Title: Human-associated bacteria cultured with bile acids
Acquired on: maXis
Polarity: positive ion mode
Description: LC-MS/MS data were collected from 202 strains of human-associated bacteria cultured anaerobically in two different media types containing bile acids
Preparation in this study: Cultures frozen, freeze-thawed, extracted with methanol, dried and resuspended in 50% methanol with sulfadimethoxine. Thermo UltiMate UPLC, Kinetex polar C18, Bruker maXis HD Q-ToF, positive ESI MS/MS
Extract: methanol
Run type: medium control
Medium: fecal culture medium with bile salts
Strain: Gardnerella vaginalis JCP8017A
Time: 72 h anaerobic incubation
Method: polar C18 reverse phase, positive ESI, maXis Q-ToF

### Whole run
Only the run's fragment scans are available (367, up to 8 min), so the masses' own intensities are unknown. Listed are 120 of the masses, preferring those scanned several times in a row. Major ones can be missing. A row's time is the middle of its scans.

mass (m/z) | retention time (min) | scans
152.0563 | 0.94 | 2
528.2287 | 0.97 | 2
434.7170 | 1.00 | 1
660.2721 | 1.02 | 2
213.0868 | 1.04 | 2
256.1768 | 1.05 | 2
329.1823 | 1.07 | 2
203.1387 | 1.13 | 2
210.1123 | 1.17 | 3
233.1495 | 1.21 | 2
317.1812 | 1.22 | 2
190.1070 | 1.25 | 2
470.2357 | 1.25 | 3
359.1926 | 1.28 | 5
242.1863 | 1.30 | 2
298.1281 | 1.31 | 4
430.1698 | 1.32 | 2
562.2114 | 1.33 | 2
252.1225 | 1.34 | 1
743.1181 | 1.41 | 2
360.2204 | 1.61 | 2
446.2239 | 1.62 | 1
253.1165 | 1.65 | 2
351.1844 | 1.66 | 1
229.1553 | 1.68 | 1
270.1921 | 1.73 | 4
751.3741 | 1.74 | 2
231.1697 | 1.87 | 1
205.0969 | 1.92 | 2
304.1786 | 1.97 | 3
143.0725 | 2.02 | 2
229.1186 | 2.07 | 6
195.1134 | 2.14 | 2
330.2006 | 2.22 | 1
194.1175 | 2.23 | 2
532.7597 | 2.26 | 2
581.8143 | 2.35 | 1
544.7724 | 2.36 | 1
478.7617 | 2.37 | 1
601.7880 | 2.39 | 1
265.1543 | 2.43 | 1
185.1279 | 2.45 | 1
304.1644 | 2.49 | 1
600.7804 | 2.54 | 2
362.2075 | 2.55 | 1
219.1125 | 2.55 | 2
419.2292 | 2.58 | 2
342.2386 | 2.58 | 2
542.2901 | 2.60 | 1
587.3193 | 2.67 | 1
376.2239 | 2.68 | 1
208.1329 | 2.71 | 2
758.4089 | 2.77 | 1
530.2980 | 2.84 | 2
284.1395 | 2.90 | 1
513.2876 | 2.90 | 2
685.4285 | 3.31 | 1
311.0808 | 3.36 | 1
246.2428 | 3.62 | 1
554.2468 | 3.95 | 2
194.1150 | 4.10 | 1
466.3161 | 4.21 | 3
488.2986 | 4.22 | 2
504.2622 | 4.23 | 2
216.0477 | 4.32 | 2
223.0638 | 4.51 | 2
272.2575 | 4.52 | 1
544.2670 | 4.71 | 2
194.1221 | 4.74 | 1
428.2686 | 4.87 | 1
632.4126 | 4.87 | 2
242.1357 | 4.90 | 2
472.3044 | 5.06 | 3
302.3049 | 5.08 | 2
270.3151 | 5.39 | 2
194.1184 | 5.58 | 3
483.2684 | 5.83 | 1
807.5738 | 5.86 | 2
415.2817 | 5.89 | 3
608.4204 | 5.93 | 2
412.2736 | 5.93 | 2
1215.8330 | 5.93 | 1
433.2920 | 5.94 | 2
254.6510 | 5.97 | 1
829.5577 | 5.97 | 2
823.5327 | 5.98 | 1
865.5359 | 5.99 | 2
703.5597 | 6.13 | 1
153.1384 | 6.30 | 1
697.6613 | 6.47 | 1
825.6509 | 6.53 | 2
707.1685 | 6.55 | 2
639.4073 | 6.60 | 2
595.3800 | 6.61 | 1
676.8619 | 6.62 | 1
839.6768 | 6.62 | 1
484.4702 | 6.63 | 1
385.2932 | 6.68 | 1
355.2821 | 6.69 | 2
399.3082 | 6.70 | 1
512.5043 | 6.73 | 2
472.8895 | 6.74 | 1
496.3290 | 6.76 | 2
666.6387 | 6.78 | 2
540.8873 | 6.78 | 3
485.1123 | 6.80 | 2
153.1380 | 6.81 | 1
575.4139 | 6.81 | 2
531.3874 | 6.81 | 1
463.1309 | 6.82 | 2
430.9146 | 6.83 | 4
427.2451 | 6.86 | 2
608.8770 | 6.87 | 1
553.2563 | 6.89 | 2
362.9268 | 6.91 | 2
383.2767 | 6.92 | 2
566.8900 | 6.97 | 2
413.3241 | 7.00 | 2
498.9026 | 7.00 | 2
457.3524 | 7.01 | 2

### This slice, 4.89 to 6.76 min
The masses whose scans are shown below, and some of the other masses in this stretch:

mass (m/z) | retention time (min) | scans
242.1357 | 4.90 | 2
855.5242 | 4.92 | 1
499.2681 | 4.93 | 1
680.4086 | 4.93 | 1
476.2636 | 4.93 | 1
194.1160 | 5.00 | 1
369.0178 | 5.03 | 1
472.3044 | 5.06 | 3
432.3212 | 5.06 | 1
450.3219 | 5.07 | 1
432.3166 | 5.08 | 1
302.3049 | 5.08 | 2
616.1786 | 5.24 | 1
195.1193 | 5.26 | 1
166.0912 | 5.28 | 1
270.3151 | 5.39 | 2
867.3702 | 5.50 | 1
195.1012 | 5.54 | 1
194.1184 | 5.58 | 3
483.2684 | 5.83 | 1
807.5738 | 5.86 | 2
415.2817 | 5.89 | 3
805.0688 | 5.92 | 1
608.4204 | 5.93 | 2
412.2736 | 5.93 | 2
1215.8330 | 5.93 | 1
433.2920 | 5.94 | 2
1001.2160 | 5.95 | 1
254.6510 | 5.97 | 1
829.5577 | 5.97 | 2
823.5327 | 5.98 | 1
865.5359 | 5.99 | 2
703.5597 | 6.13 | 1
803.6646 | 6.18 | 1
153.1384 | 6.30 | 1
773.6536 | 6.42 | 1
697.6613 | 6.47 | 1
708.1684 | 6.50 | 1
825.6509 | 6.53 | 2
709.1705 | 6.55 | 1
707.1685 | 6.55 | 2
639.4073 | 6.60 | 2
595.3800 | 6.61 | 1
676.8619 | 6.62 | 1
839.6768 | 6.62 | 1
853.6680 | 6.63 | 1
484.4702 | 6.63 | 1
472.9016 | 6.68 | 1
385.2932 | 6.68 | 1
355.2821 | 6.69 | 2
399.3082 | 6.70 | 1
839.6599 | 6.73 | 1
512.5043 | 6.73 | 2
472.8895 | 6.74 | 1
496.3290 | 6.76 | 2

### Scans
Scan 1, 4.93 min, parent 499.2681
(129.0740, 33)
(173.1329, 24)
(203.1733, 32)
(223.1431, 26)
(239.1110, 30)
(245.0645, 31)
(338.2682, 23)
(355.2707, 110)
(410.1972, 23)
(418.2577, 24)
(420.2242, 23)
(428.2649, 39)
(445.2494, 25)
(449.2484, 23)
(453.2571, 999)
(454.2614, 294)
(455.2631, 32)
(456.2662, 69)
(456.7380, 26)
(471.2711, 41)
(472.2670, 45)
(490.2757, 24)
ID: Tentative composition C29H39O7+. A better scan would help confirm this.

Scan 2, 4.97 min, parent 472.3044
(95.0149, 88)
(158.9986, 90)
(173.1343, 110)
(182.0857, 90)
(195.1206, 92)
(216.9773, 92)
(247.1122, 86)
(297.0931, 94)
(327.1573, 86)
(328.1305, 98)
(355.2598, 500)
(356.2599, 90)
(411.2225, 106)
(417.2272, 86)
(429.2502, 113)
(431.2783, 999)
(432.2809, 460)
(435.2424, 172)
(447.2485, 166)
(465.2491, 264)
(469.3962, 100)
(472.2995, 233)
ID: C26H43NNaO5+; most likely C26H43NO5 as [M+Na]+. No structure assigned. A better scan would help confirm this.
Candidates for C26H43NO5 [M+Na]+, with the chance of each:
- glycodeoxycholic acid, CC(CCC(=O)NCC(=O)O)C1CCC2C3CCC4CC(O)CCC4(C)C3CC(O)C12C, p=23%
- CC(CCC(=O)O)C1CCC2C3CCC4CC(OC(=O)CN)CCC4(C)C3CC(O)C12C, p=5%
- none of these, p=72%
Assigned peaks:
- 247.1122 = C18H15O+
- 327.1573 = C18H24NaO4+ (C8H19NO lost)
- 355.2598 = C22H36NaO2+ (C4H7NO3 lost)
- 356.2599 = C23H34NO2+
- 429.2502 = C23H36NNaO5+•
- 472.2995 = C26H43NNaO5+ precursor

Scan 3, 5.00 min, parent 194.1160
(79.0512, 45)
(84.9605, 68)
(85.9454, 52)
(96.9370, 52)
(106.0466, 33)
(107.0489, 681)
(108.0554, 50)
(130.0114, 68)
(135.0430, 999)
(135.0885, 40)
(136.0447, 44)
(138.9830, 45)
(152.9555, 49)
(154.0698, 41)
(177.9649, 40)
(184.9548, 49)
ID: Mass differences fit C3H9N to 135.0430.

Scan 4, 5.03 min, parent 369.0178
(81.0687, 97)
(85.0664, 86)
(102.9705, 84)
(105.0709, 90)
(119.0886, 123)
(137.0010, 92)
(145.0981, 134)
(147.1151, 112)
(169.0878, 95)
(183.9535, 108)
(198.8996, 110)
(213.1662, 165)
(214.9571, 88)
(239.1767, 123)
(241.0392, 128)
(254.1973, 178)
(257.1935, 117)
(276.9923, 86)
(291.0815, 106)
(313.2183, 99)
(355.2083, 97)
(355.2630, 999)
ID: Unassigned.

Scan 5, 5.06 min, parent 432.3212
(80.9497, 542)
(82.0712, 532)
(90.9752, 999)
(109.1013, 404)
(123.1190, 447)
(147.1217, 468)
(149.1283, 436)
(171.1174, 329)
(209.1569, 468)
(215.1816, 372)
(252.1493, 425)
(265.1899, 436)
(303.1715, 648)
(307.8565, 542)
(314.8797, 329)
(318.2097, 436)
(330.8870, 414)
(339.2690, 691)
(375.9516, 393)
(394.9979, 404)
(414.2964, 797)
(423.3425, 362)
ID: Low-mass fragments fit 171.1174 C13H15+, 149.1283 C6H17N2O2+, 109.1013 C8H13+.

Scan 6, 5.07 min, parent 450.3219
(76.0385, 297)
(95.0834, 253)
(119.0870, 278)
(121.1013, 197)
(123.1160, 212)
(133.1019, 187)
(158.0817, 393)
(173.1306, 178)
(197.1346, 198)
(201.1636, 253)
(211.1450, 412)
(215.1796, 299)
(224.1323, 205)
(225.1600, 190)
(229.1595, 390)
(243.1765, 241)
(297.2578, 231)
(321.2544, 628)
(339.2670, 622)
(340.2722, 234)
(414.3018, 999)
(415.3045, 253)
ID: Elutes with scan 2, and the two masses fit one molecule, C26H43NO5, as [M+Na]+ there and [M+H]+ here. [M+H]+ of C26H43NO5, probably Glycoursodeoxycholic acid, CC(CCC(=O)NCC(=O)O)C1CCC2C3C(O)CC4CC(O)CCC4(C)C3CCC12C.

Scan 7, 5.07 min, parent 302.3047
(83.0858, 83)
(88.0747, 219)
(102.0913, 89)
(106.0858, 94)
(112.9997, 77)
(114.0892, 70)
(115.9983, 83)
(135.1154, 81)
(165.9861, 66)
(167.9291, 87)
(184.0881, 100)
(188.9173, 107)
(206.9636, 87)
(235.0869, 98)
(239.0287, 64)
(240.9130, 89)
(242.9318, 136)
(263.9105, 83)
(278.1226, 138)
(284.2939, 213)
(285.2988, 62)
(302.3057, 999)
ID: Tentative composition C18H40NO2+.

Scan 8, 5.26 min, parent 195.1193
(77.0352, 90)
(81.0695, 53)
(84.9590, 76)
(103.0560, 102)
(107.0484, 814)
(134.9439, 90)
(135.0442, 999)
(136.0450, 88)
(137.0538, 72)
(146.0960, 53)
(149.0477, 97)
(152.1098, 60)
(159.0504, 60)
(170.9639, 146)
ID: Low-mass fragments fit 81.0695 C6H9+.

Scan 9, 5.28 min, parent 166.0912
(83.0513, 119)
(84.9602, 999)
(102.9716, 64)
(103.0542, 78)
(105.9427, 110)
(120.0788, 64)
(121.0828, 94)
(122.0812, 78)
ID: Unassigned.

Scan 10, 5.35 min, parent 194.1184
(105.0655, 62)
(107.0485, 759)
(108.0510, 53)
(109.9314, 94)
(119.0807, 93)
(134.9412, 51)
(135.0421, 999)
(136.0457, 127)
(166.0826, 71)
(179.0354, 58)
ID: Ion formula C11H16NO2+; adduct and structure open. A better scan would help confirm this. Some main peaks are unassigned, so the spectrum may be mixed.

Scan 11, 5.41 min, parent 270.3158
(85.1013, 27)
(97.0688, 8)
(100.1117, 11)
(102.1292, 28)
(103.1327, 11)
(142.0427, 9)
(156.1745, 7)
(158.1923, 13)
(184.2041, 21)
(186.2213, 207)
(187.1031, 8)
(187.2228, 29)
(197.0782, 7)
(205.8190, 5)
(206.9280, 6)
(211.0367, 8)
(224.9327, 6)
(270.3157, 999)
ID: Ion formula C18H40N+; adduct and structure open. A better scan would help confirm this.
Assigned peaks:
- 85.1013 = C6H13+ (C12H27N lost)
- 100.1117 = C6H14N+ (C12H26 lost)
- 186.2213 = C12H28N+ (C6H12 lost)
- 270.3157 = C18H40N+ precursor

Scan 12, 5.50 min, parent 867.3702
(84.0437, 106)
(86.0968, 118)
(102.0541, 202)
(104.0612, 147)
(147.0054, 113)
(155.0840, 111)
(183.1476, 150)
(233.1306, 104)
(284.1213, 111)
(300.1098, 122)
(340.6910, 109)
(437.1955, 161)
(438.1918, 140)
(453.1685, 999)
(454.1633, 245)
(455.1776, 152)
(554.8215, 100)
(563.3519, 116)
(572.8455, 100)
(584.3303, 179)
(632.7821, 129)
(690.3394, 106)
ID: Low-mass fragments fit 102.0541 C4H8NO2+, 86.0968 C5H12N+, 84.0437 C4H6NO+.

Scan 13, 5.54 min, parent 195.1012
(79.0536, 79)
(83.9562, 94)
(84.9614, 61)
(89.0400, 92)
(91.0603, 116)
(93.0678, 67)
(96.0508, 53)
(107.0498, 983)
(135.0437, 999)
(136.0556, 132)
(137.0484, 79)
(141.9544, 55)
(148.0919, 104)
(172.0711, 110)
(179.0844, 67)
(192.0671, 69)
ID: Ion formula C11H15O3+; adduct and structure open. A better scan would help confirm this.
Assigned peaks:
- 79.0536 = C6H7+ (C5H8O3 lost)
- 107.0498 = C7H7O+ (C4H8O2 lost)
- 135.0437 = C8H7O2+ (C3H8O lost)

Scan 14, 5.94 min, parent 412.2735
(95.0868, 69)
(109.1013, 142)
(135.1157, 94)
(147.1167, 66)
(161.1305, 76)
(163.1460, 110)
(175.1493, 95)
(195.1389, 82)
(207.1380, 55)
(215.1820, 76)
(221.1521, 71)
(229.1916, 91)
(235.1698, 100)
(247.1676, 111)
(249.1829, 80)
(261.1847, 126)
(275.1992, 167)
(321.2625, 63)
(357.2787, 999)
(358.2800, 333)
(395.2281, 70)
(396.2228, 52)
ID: Low-mass fragments fit 147.1167 C11H15+, 109.1013 C8H13+.

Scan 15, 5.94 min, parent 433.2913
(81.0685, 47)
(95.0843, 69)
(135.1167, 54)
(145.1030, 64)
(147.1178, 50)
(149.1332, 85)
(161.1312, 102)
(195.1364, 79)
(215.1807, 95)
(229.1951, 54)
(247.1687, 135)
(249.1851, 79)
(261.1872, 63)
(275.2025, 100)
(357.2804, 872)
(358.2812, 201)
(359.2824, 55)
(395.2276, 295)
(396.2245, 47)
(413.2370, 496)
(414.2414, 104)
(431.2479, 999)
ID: Ion formula C24H42NaO5+; adduct and structure open. This ion alone may not settle the call. Some main peaks are unassigned, so the spectrum may be mixed.

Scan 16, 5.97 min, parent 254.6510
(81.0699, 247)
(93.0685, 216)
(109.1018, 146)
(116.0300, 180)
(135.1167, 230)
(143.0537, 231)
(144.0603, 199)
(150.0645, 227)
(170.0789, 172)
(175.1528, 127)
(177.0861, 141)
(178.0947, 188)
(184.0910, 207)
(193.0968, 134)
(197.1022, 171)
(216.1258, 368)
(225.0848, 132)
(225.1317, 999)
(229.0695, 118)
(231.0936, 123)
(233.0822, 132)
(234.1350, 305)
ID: Unassigned.

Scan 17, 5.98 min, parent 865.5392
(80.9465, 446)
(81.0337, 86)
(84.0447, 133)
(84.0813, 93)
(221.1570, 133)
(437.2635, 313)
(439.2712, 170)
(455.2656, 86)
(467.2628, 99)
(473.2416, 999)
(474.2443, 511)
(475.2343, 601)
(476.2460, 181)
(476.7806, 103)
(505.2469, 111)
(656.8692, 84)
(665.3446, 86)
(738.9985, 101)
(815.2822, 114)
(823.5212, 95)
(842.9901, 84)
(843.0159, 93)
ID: Low-mass fragments fit 84.0813 C5H10N+, 84.0447 C4H6NO+, 81.0337 C5H5O+.

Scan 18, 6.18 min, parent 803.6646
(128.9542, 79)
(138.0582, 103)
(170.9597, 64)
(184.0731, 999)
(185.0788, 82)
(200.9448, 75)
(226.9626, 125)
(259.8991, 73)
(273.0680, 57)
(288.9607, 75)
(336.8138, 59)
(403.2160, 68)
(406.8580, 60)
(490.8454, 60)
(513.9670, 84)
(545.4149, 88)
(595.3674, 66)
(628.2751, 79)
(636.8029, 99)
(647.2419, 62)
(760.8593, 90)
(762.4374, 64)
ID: Tentative composition C45H92N2O7P+.
Assigned peaks:
- 184.0731 = C5H15NO4P+

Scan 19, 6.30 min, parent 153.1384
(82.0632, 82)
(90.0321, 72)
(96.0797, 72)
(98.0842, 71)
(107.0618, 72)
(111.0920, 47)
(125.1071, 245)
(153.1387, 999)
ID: Ion formula C9H17N2+; adduct and structure open. Class: Azepanes. A better scan would help confirm this.
Assigned peaks:
- 111.0920 = C6H11N2+ (C3H6 lost)
- 125.1071 = C7H13N2+ (C2H4 lost)
- 153.1387 = C9H17N2+ precursor

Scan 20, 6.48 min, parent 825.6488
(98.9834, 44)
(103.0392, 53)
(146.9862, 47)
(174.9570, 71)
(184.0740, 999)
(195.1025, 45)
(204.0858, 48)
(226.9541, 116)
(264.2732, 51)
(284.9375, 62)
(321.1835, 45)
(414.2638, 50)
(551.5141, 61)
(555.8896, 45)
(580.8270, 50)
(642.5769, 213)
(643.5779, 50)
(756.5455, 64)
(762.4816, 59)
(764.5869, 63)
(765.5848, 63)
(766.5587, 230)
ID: Tentative composition C47H90N2O7P+.
Assigned peaks:
- 98.9834 = H4O4P+
- 103.0392 = C4H7O3+
- 184.0740 = C5H15NO4P+
- 195.1025 = C11H15O3+
- 551.5141 = C34H67N2O3+

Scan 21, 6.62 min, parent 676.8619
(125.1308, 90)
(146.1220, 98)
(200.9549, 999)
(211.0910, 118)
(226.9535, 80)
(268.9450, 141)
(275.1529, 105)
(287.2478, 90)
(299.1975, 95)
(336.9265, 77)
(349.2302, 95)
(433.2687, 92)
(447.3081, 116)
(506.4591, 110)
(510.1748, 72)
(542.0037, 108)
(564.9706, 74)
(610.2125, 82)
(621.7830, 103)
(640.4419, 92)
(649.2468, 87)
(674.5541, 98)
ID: Reads as inorganic or metal-containing ion. A better scan would help confirm this.

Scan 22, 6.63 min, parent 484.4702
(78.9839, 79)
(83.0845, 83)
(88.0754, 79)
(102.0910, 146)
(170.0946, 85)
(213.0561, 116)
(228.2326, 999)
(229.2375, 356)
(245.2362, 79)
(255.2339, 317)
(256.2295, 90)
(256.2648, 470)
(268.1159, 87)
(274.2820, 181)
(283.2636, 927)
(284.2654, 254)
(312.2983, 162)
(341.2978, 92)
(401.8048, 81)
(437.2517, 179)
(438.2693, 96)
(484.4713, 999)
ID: Ion formula C30H62NO3+; adduct and structure open. A better scan would help confirm this.
Assigned peaks:
- 88.0754 = C4H10NO+
- 102.0910 = C5H12NO+
- 228.2326 = C14H30NO+
- 256.2648 = C16H34NO+
- 283.2636 = C18H35O2+
- 484.4713 = C30H62NO3+ precursor

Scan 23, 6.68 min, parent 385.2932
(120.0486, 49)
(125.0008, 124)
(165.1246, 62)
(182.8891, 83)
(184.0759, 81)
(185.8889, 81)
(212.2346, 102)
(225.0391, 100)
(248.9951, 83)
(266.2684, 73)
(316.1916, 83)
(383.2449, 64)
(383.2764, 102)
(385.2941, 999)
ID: Reads as siloxane background ion. A better scan would help confirm this.

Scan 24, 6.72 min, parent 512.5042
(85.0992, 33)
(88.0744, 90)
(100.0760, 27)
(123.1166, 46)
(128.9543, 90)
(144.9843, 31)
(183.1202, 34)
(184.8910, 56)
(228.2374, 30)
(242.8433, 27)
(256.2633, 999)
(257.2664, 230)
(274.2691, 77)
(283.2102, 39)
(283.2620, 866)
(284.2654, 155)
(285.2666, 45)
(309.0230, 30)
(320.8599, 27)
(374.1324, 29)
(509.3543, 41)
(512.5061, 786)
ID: Ion formula C32H66NO3+; adduct and structure open. A better scan would help confirm this.
Assigned peaks:
- 123.1166 = C9H15+
- 256.2633 = C16H34NO+
- 283.2620 = C18H35O2+
- 512.5061 = C32H66NO3+ precursor

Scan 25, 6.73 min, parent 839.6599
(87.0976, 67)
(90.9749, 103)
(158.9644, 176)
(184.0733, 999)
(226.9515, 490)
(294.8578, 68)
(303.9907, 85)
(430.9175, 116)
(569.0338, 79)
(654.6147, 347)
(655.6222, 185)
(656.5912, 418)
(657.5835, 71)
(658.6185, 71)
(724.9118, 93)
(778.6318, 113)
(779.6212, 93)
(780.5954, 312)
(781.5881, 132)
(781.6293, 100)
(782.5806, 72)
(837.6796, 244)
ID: Tentative composition C46H93N2NaO7P+. A better scan would help confirm this.

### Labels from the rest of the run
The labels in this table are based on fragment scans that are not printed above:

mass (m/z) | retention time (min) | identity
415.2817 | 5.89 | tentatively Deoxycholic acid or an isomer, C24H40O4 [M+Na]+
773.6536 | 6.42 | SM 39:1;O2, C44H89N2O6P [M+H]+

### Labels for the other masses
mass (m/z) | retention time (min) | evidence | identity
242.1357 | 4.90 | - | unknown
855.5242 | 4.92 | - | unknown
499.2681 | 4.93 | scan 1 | tentatively C29H39O7+
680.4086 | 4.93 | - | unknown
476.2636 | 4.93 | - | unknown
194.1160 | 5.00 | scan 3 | unknown
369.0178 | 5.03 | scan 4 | unknown
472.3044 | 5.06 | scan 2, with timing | probably [M+Na]+ of the molecule that gives 450.3219 (likely Glycoursodeoxycholic acid)
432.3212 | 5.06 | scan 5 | unknown
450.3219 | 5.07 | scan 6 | likely Glycoursodeoxycholic acid, C26H43NO5 [M+H]+
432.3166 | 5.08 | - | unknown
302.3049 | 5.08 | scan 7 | tentatively C18H40NO2+
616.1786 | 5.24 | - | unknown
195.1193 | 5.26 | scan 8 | unknown
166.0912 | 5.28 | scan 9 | unknown
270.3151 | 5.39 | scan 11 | probably C18H40N+
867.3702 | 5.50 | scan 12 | unknown
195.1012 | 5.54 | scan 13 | probably C11H15O3+
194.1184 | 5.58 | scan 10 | probably C11H16NO2+ (the spectrum may be mixed)
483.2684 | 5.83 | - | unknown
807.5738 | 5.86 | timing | probably [2M+Na]+ of the molecule that gives 415.2817 (tentatively Deoxycholic acid or an isomer)
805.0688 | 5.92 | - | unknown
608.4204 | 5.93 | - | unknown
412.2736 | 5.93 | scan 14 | unknown
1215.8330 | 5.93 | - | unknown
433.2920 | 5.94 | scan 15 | probably C24H42NaO5+ (the spectrum may be mixed)
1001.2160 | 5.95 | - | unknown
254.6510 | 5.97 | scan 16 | unknown
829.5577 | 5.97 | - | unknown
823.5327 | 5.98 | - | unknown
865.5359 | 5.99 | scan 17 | unknown
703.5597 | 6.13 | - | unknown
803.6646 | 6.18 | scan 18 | tentatively C45H92N2O7P+
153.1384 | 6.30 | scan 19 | probably C9H17N2+
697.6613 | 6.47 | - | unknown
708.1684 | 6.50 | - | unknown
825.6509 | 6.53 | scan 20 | tentatively C47H90N2O7P+
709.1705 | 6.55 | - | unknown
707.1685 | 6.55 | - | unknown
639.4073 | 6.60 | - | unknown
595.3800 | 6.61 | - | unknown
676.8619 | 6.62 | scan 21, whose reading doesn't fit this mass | unknown
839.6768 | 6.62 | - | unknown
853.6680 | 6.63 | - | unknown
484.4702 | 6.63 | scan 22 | probably C30H62NO3+
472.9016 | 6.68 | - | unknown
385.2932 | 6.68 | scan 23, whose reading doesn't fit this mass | unknown
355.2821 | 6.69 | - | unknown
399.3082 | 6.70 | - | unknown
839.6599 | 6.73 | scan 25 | tentatively C46H93N2NaO7P+
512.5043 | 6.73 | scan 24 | probably C32H66NO3+
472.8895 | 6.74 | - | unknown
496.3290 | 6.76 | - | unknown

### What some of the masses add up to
- At 5.07 min, 2 masses probably come from one molecule, likely Glycoursodeoxycholic acid (C26H43NO5): 450.3219 [M+H]+ and 472.3044 [M+Na]+.
- At 5.89 min, 2 masses probably come from one molecule, tentatively Deoxycholic acid or an isomer (C24H40O4): 415.2817 [M+Na]+ and 807.5738 [2M+Na]+.